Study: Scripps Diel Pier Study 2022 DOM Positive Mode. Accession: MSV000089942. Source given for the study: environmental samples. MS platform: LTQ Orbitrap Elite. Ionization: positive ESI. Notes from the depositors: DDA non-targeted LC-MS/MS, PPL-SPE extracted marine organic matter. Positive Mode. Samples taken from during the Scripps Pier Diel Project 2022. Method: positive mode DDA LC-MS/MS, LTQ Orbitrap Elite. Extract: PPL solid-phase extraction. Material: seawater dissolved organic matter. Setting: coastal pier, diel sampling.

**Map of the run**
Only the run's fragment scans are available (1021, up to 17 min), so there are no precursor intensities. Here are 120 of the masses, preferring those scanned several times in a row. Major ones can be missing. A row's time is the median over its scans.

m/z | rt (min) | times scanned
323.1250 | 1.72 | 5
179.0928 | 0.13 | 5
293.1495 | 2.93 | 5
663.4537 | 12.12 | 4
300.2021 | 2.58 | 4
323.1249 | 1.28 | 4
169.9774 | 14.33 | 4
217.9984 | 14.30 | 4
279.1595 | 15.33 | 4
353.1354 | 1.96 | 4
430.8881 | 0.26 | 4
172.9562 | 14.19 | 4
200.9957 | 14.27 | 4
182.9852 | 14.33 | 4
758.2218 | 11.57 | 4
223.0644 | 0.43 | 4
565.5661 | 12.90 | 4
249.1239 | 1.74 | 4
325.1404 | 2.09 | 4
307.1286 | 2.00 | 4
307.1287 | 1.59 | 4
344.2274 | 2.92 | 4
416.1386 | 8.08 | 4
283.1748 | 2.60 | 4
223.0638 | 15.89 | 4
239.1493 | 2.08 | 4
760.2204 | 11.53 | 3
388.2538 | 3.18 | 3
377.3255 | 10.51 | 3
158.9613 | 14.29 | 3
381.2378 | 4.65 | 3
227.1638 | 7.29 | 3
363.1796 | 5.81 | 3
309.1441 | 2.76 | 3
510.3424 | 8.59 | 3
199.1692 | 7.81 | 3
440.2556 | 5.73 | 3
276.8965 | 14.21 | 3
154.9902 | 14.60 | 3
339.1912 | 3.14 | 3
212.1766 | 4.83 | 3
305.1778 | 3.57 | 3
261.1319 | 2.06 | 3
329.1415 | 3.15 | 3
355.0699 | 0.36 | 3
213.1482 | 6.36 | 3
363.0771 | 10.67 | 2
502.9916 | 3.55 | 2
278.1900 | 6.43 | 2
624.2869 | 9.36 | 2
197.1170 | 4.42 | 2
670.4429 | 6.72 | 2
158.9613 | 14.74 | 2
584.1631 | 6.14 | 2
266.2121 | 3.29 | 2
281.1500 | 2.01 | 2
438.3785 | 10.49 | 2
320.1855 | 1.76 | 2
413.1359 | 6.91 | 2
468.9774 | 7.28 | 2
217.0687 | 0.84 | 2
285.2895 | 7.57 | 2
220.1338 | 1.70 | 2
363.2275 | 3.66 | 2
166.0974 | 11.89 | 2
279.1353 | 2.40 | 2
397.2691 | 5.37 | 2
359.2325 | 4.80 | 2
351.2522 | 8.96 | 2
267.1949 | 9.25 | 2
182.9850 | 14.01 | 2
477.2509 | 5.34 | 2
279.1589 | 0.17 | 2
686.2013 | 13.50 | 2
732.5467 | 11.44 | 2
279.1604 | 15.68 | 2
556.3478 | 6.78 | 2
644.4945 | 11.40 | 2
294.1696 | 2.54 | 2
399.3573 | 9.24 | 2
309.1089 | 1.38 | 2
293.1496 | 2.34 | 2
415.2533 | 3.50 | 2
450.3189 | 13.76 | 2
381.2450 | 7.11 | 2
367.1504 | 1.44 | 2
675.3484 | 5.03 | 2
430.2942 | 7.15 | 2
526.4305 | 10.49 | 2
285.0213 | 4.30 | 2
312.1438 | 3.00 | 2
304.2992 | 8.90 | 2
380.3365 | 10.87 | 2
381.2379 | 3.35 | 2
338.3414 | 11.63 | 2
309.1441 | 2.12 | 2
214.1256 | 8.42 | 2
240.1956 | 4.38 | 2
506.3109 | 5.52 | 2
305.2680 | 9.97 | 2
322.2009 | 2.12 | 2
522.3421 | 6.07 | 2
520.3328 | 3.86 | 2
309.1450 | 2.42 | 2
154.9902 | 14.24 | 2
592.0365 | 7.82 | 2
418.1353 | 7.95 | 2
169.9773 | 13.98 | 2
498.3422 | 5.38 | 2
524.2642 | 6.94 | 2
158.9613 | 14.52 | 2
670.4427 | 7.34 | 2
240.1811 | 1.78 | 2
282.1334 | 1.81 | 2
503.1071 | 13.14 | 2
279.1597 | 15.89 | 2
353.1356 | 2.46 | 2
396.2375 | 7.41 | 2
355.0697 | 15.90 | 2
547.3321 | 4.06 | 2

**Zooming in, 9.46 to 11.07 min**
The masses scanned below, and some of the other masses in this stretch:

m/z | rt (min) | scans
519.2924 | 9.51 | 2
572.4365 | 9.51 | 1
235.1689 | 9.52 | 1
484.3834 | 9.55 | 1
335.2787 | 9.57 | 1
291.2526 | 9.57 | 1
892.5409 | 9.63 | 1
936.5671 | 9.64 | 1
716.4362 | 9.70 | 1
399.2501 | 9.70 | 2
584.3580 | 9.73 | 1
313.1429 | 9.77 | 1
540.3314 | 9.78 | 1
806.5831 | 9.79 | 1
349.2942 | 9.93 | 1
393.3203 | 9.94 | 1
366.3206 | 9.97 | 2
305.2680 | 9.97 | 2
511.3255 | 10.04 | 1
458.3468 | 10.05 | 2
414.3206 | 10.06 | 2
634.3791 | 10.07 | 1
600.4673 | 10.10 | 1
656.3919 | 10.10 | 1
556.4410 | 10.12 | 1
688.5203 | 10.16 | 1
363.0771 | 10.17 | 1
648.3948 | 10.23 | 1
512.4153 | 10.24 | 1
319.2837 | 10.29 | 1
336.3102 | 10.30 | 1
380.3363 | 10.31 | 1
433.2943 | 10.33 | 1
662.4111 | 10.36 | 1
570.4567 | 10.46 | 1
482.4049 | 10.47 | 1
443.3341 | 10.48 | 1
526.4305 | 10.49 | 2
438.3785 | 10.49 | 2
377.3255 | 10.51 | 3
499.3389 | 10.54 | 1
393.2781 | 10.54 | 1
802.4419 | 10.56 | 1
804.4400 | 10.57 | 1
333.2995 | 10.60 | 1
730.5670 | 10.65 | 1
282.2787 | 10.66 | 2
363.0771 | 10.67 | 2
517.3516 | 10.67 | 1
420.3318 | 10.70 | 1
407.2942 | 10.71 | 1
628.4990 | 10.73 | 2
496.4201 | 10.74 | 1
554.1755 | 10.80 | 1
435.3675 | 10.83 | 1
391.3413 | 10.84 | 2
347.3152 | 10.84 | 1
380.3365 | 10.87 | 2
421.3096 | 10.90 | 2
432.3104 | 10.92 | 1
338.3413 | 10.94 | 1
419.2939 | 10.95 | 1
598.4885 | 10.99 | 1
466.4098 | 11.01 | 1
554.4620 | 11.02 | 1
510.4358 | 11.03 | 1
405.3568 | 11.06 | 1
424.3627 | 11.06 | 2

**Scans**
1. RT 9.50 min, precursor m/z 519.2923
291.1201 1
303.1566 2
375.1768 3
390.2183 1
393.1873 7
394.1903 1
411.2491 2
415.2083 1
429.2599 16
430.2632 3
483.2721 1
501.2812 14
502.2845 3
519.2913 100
Assigned ions: 501.2812 C27H42NaO7+, 429.2599 C24H38NaO5+, 393.1873 C19H30NaO7+. Likely formula C27H44O8 ([M+Na]+, ion C27H44NaO8+).

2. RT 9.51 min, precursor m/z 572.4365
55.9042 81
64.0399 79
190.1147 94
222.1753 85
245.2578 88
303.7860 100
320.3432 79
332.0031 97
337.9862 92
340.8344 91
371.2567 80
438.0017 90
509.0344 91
Ion formula C28H62NO10+; adduct and structure open. This scan alone may not settle the call.

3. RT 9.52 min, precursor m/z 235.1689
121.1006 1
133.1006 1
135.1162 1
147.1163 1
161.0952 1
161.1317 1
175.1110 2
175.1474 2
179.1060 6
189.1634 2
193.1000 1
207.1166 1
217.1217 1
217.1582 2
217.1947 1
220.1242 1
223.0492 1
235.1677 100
Likely formula C15H22O2 ([M+H]+, ion C15H23O2+).
Ranked candidates for C15H22O2 [M+H]+:
0.46 Valerenic acid, CC(=CC1CCC(C)C2CCC(C)=C12)C(=O)O
0.54 not listed

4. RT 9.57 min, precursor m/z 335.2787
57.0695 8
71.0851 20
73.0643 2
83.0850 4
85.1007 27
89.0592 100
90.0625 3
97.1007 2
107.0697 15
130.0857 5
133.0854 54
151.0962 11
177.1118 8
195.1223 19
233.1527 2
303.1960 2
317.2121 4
Tentatively 2-[2-[2-(2-decoxyethoxy)ethoxy]ethoxy]ethanol, CCCCCCCCCCOCCOCCOCCOCCO or a related isomer (C18H38O5, [M+H]+). Class: Organooxygen compounds.

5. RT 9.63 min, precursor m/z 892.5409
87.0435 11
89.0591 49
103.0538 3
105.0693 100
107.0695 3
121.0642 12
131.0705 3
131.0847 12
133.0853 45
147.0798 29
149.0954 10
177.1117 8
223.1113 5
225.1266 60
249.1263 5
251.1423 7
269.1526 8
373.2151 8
Assigned ions: 225.1266 C16H17O+, 147.0798 C10H11O+, 105.0693 C8H9+. Likely formula C48H74O14 ([M+NH4]+, ion C48H78NO14+). Class: Benzene and substituted derivatives.

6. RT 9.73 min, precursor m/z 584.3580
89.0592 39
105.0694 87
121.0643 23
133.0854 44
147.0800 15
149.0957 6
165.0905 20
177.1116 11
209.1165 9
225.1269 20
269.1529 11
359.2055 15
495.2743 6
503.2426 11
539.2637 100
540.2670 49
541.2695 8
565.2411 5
Small ions: 165.0905 C10H13O2+, 133.0854 C6H13O3+, 121.0643 C8H9O+, 105.0694 C8H9+, 89.0592 C4H9O2+.

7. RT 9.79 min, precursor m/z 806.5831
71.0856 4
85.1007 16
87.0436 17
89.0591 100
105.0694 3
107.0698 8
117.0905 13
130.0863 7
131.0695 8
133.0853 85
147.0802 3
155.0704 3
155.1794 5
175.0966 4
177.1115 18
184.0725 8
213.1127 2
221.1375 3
Likely formula C39H80O15 ([M+NH4]+, ion C39H84NO15+). Class: Organooxygen compounds.

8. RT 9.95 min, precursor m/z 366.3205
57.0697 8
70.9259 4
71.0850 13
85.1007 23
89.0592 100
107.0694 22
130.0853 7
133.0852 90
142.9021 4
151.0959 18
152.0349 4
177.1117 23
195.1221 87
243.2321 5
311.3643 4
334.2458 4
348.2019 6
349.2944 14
Assigned ions: 349.2944 C19H41O5+, 195.1221 C8H19O5+, 151.0959 C6H15O4+, 107.0694 C4H11O3+, 85.1007 C6H13+, 71.0850 C5H11+. Likely formula C19H40O5 ([M+NH4]+, ion C19H44NO5+). Class: Organooxygen compounds.
Ranked candidates for C19H40O5 [M+NH4]+:
0.49 2-[2-[2-(2-undecoxyethoxy)ethoxy]ethoxy]ethanol, CCCCCCCCCCCOCCOCCOCCOCCO
0.51 not listed

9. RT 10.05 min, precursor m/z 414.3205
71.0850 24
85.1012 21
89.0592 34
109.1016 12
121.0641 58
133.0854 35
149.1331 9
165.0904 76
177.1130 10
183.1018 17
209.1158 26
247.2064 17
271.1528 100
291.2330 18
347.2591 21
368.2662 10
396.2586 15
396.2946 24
Assigned ions: 271.1528 C14H23O5+, 209.1158 C12H17O3+, 165.0904 C10H13O2+, 121.0641 C8H9O+, 85.1012 C6H13+, 71.0850 C5H11+. Likely formula C23H40O5 ([M+NH4]+, ion C23H44NO5+).

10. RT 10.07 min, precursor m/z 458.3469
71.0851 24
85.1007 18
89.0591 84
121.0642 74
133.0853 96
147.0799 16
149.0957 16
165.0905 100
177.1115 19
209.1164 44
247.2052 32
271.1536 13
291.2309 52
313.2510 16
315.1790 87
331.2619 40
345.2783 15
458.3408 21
Ion formula C25H48NO6+; adduct and structure open. Class: Benzene and substituted derivatives.

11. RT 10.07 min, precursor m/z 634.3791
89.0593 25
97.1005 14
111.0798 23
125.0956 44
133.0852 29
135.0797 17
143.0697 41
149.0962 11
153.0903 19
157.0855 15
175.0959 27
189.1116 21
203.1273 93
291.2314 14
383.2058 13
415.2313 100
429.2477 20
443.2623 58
Peaks explained: 443.2623 C23H39O8+, 415.2313 C21H35O8+, 203.1273 C10H19O4+, 125.0956 C8H13O+. Likely formula C31H52O12 ([M+NH4]+, ion C31H56NO12+).

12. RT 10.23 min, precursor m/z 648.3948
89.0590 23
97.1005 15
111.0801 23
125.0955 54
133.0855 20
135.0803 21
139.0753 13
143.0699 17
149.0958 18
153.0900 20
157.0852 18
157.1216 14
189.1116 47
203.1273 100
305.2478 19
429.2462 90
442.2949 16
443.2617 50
Fragment formulas: 443.2617 C23H39O8+, 429.2462 C22H37O8+, 203.1273 C10H19O4+, 125.0955 C8H13O+. Likely formula C32H54O12 ([M+NH4]+, ion C32H58NO12+).

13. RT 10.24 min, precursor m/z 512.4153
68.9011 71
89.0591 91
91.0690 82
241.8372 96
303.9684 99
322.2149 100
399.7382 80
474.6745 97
Ion formula C26H58NO8+; adduct and structure open. This scan alone may not settle the call.

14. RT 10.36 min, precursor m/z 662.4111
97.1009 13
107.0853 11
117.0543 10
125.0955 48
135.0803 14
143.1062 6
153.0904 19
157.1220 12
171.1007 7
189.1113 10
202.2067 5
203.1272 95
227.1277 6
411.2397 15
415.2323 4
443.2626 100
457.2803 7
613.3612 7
Fragment formulas: 443.2626 C23H39O8+, 203.1272 C10H19O4+. Likely formula C33H56O12 ([M+NH4]+, ion C33H60NO12+).
Ranked candidates for C33H56O12 [M+NH4]+:
0.17 COC(=O)CCCCCCCC(=O)OCC(COC(=O)CCCCCCCC(=O)OC)OC(=O)CCCCCCCC(=O)OC (in silico)
0.83 not listed

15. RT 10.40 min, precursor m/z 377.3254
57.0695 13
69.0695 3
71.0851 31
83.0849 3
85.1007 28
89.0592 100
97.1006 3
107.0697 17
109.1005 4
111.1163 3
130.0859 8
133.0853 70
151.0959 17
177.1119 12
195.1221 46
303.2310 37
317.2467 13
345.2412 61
Tentatively 2-[2-[2-(2-tridecoxyethoxy)ethoxy]ethoxy]ethanol, CCCCCCCCCCCCCOCCOCCOCCOCCO or a related isomer (C21H44O5, [M+H]+). Class: Organooxygen compounds.

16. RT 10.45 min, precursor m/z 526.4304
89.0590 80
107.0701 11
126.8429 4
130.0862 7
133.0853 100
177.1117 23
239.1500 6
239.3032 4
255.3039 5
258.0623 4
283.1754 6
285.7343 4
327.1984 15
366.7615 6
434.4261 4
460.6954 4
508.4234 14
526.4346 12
Fragments: 255.3039 C18H39+, 107.0701 C4H11O3+. Likely formula C27H56O8 ([M+NH4]+, ion C27H60NO8+). Class: Organooxygen compounds.
Ranked candidates for C27H56O8 [M+NH4]+:
0.19 CCCCCCCCCCCCCOCCOCCOCCOCCOCCOCCOCCO
0.10 CCCCCCCCCCCC(C)OCCOCCOCCOCCOCCOCCOCCO (in silico)
0.71 not listed

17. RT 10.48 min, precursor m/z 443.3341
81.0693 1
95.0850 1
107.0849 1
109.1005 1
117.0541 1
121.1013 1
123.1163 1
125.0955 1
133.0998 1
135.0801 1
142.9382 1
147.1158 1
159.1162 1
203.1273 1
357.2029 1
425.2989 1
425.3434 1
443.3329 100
Likely formula C23H48O6 ([M+Na]+, ion C23H48NaO6+). Class: Organooxygen compounds. This ion alone may not settle the call.

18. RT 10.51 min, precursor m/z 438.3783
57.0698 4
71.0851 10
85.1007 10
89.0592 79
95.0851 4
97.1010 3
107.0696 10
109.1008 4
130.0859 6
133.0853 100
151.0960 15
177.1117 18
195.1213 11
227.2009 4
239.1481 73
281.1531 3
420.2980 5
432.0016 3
Appears at about the same time as scan 17, and together they fit one molecule, C23H48O6, as [M+Na]+ there and [M+NH4]+ here. That would make the ion C23H52NO6+.
Ranked candidates for C23H48O6 [M+NH4]+:
0.22 2-[2-[2-[2-(2-tridecoxyethoxy)ethoxy]ethoxy]ethoxy]ethanol, CCCCCCCCCCCCCOCCOCCOCCOCCOCCO
0.05 CCCCCCCCCCCC(C)OCCOCCOCCOCCOCCO (in silico)
0.73 not listed

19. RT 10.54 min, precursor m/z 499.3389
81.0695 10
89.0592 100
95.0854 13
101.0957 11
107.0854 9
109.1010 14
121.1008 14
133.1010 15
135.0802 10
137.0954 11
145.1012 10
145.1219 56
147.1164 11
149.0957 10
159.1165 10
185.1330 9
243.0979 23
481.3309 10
Assigned product ions: 243.0979 C13H16NaO3+, 145.1219 C8H17O2+, 133.1010 C10H13+, 109.1010 C8H13+. Best ion formula, uncertain: C29H48NaO5+.

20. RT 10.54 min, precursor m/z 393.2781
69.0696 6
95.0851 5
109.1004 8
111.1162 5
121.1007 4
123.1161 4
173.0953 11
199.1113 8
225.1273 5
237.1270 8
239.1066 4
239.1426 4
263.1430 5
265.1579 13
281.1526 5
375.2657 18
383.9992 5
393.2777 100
Ion formula C27H37O2+; adduct and structure open.

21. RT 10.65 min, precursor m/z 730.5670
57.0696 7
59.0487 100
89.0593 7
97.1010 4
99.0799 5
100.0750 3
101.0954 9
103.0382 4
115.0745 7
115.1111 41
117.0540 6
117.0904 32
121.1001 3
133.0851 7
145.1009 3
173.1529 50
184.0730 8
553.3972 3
Fragments: 173.1529 C10H21O2+, 115.1111 C7H15O+, 59.0487 C3H7O+. Likely formula C37H76O12 ([M+NH4]+, ion C37H80NO12+). Class: Organooxygen compounds.
Ranked candidates for C37H76O12 [M+NH4]+:
0.35 CCCCOCC(C)OCC(C)OCC(C)OCC(C)OCC(C)OCC(C)OCC(C)OCC(C)OCC(C)OCC(C)OCC(C)O
0.20 CCCCOC(C)COC(C)COC(C)COC(C)COC(C)COC(C)COC(C)COC(C)COC(C)COC(C)COC(C)CO
0.03 CCCCOCCCOCCCOCCCOCCCOCCCOCCCOCCCOCCCOCCCOCCCOCCCO
0.42 not listed

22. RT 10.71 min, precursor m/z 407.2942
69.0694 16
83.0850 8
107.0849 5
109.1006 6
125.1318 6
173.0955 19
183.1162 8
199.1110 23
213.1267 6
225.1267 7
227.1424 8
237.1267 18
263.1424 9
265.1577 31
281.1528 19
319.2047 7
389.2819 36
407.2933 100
Fragments: 389.2819 C28H37O+, 281.1528 C19H21O2+, 265.1577 C19H21O+, 237.1267 C17H17O+, 199.1110 C14H15O+, 173.0955 C12H13O+. Ion formula C28H39O2+; adduct and structure open.

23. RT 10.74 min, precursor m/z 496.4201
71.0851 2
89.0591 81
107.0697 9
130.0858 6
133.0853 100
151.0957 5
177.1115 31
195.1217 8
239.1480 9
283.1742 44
Fragment formulas: 283.1742 C12H27O7+, 239.1480 C10H23O6+, 107.0697 C4H11O3+. Likely formula C26H54O7 ([M+NH4]+, ion C26H58NO7+). Class: Organooxygen compounds.

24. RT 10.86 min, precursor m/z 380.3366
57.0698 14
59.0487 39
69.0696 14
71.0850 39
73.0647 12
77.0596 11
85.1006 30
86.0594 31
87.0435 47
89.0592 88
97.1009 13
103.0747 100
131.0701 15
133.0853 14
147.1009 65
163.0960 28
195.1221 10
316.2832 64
Ion formula C20H46NO5+; adduct and structure open. Class: Organooxygen compounds.

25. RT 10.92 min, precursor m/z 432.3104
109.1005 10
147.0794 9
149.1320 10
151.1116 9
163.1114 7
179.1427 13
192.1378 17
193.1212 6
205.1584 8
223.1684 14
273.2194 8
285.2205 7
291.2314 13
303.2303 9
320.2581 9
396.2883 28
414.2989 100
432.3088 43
Ion formula C26H42NO4+; adduct and structure open.

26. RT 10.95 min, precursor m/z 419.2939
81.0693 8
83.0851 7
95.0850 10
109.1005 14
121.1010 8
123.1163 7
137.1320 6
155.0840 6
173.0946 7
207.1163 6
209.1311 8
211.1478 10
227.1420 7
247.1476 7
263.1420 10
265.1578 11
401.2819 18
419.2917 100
Precursor ion composition C29H39O2+; no structure assigned.

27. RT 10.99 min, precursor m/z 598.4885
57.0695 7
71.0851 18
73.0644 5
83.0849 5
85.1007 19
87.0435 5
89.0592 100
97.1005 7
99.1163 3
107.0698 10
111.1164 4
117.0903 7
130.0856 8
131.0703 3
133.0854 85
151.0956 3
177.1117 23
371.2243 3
Fragments: 117.0903 C6H13O2+, 107.0698 C4H11O3+, 97.1005 C7H13+, 85.1007 C6H13+, 71.0851 C5H11+, 57.0695 C4H9+. Ion formula C31H68NO9+; adduct and structure open. Class: Organooxygen compounds.

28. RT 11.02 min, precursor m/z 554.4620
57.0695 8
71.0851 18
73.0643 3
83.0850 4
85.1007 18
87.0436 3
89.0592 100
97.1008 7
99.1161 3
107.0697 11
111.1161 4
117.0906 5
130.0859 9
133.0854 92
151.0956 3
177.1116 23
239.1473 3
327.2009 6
Likely formula C29H60O8 ([M+NH4]+, ion C29H64NO8+). Class: Organooxygen compounds.
Ranked candidates for C29H60O8 [M+NH4]+:
0.48 CCCCCCCCCCCCCCCOCCOCCOCCOCCOCCOCCOCCO
0.52 not listed

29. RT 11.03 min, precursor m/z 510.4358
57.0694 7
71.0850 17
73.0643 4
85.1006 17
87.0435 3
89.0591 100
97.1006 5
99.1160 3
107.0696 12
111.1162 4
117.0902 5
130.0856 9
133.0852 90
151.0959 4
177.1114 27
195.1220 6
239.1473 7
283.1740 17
Likely formula C27H56O7 ([M+NH4]+, ion C27H60NO7+). Class: Organooxygen compounds.
Ranked candidates for C27H56O7 [M+NH4]+:
0.50 CCCCCCCCCCCCCCCOCCOCCOCCOCCOCCOCCO
0.50 not listed

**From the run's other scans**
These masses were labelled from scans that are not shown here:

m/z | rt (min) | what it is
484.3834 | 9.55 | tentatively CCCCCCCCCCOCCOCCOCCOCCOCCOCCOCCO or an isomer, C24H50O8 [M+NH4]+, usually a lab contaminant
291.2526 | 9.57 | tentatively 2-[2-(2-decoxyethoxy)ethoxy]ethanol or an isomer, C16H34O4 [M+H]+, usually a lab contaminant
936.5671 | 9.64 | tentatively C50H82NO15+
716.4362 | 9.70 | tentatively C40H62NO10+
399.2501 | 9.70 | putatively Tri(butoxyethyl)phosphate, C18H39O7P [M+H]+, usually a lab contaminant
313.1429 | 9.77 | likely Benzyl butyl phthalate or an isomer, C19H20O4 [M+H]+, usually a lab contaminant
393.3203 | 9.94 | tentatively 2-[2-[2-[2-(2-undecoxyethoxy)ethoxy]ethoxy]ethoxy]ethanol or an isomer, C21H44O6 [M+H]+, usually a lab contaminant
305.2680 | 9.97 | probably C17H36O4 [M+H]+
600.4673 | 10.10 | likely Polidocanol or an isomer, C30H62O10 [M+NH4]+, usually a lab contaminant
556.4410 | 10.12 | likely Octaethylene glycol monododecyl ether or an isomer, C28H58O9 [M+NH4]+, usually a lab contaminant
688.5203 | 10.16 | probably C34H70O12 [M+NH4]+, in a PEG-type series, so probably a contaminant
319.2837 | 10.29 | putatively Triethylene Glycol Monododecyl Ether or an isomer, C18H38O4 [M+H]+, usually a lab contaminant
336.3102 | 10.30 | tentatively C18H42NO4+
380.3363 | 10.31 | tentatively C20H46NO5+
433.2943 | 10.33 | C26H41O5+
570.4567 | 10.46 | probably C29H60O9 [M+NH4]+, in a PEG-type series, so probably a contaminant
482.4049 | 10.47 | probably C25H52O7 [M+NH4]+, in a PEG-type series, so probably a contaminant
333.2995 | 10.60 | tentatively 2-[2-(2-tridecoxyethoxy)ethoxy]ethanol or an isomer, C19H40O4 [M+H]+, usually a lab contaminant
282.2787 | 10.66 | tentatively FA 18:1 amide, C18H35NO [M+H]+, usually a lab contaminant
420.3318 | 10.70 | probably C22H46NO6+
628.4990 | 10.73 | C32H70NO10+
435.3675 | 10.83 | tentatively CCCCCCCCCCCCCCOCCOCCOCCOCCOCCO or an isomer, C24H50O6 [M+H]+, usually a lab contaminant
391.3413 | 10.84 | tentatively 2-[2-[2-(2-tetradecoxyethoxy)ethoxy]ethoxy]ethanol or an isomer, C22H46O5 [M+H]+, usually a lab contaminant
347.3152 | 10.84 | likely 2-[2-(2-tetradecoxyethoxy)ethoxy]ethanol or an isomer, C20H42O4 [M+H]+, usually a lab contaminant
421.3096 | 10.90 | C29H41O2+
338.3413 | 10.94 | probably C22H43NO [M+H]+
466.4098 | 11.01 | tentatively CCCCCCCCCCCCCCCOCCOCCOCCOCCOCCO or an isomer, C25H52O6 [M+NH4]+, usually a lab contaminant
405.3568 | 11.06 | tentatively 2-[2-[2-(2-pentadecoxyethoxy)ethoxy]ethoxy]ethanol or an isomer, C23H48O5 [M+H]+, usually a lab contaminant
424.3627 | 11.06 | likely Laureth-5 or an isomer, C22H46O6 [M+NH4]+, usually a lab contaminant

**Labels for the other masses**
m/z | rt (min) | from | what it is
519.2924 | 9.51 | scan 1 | probably C27H44O8 [M+Na]+
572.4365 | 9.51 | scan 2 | probably C28H62NO10+
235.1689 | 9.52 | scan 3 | probably C15H22O2 [M+H]+
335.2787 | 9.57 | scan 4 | tentatively 2-[2-[2-(2-decoxyethoxy)ethoxy]ethoxy]ethanol or an isomer, C18H38O5 [M+H]+, usually a lab contaminant
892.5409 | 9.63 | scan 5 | probably C48H74O14 [M+NH4]+
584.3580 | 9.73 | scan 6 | unlabelled
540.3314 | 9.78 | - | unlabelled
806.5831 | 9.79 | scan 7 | probably C39H80O15 [M+NH4]+
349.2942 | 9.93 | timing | probably [M+H]+ of the molecule that gives 366.3206 (C19H40O5)
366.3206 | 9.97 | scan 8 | probably C19H40O5 [M+NH4]+
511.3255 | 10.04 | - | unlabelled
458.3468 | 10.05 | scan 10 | C25H48NO6+
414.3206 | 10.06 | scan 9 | probably C23H40O5 [M+NH4]+
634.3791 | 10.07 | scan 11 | probably C31H52O12 [M+NH4]+
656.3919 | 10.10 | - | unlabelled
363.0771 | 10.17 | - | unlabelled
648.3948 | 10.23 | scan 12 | probably C32H54O12 [M+NH4]+
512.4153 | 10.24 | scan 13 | probably C26H58NO8+, in a PEG-type series, so probably a contaminant
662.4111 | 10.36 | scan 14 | probably C33H56O12 [M+NH4]+
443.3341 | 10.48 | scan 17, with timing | probably [M+Na]+ of the molecule that gives 438.3785 (C23H48O6), in a PEG-type series, so probably a contaminant
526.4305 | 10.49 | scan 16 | probably C27H56O8 [M+NH4]+, in a PEG-type series, so probably a contaminant
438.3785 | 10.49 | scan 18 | probably C23H48O6 [M+NH4]+, in a PEG-type series, so probably a contaminant
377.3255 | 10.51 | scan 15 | tentatively 2-[2-[2-(2-tridecoxyethoxy)ethoxy]ethoxy]ethanol or an isomer, C21H44O5 [M+H]+, usually a lab contaminant
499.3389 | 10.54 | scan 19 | tentatively C29H48NaO5+
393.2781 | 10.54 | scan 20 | C27H37O2+
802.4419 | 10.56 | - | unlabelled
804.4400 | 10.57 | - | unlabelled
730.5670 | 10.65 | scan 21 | probably C37H76O12 [M+NH4]+
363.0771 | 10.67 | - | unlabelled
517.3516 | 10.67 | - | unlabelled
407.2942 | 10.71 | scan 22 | C28H39O2+
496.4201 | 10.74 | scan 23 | probably C26H54O7 [M+NH4]+
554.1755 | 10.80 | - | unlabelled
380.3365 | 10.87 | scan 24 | C20H46NO5+, in a PEG-type series, so probably a contaminant
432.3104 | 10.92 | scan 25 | C26H42NO4+
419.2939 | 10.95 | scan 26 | C29H39O2+
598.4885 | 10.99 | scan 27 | C31H68NO9+, in a PEG-type series, so probably a contaminant
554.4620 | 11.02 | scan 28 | probably C29H60O8 [M+NH4]+, in a PEG-type series, so probably a contaminant
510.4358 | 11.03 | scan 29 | probably C27H56O7 [M+NH4]+, in a PEG-type series, so probably a contaminant

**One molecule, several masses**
- At 9.97 min, 2 masses probably come from one molecule, C19H40O5: 366.3206 [M+NH4]+ and 349.2942 [M+H]+.
- At 10.49 min, 2 masses probably come from one molecule, C23H48O6, in a PEG-type series, so probably a contaminant: 438.3785 [M+NH4]+ and 443.3341 [M+Na]+.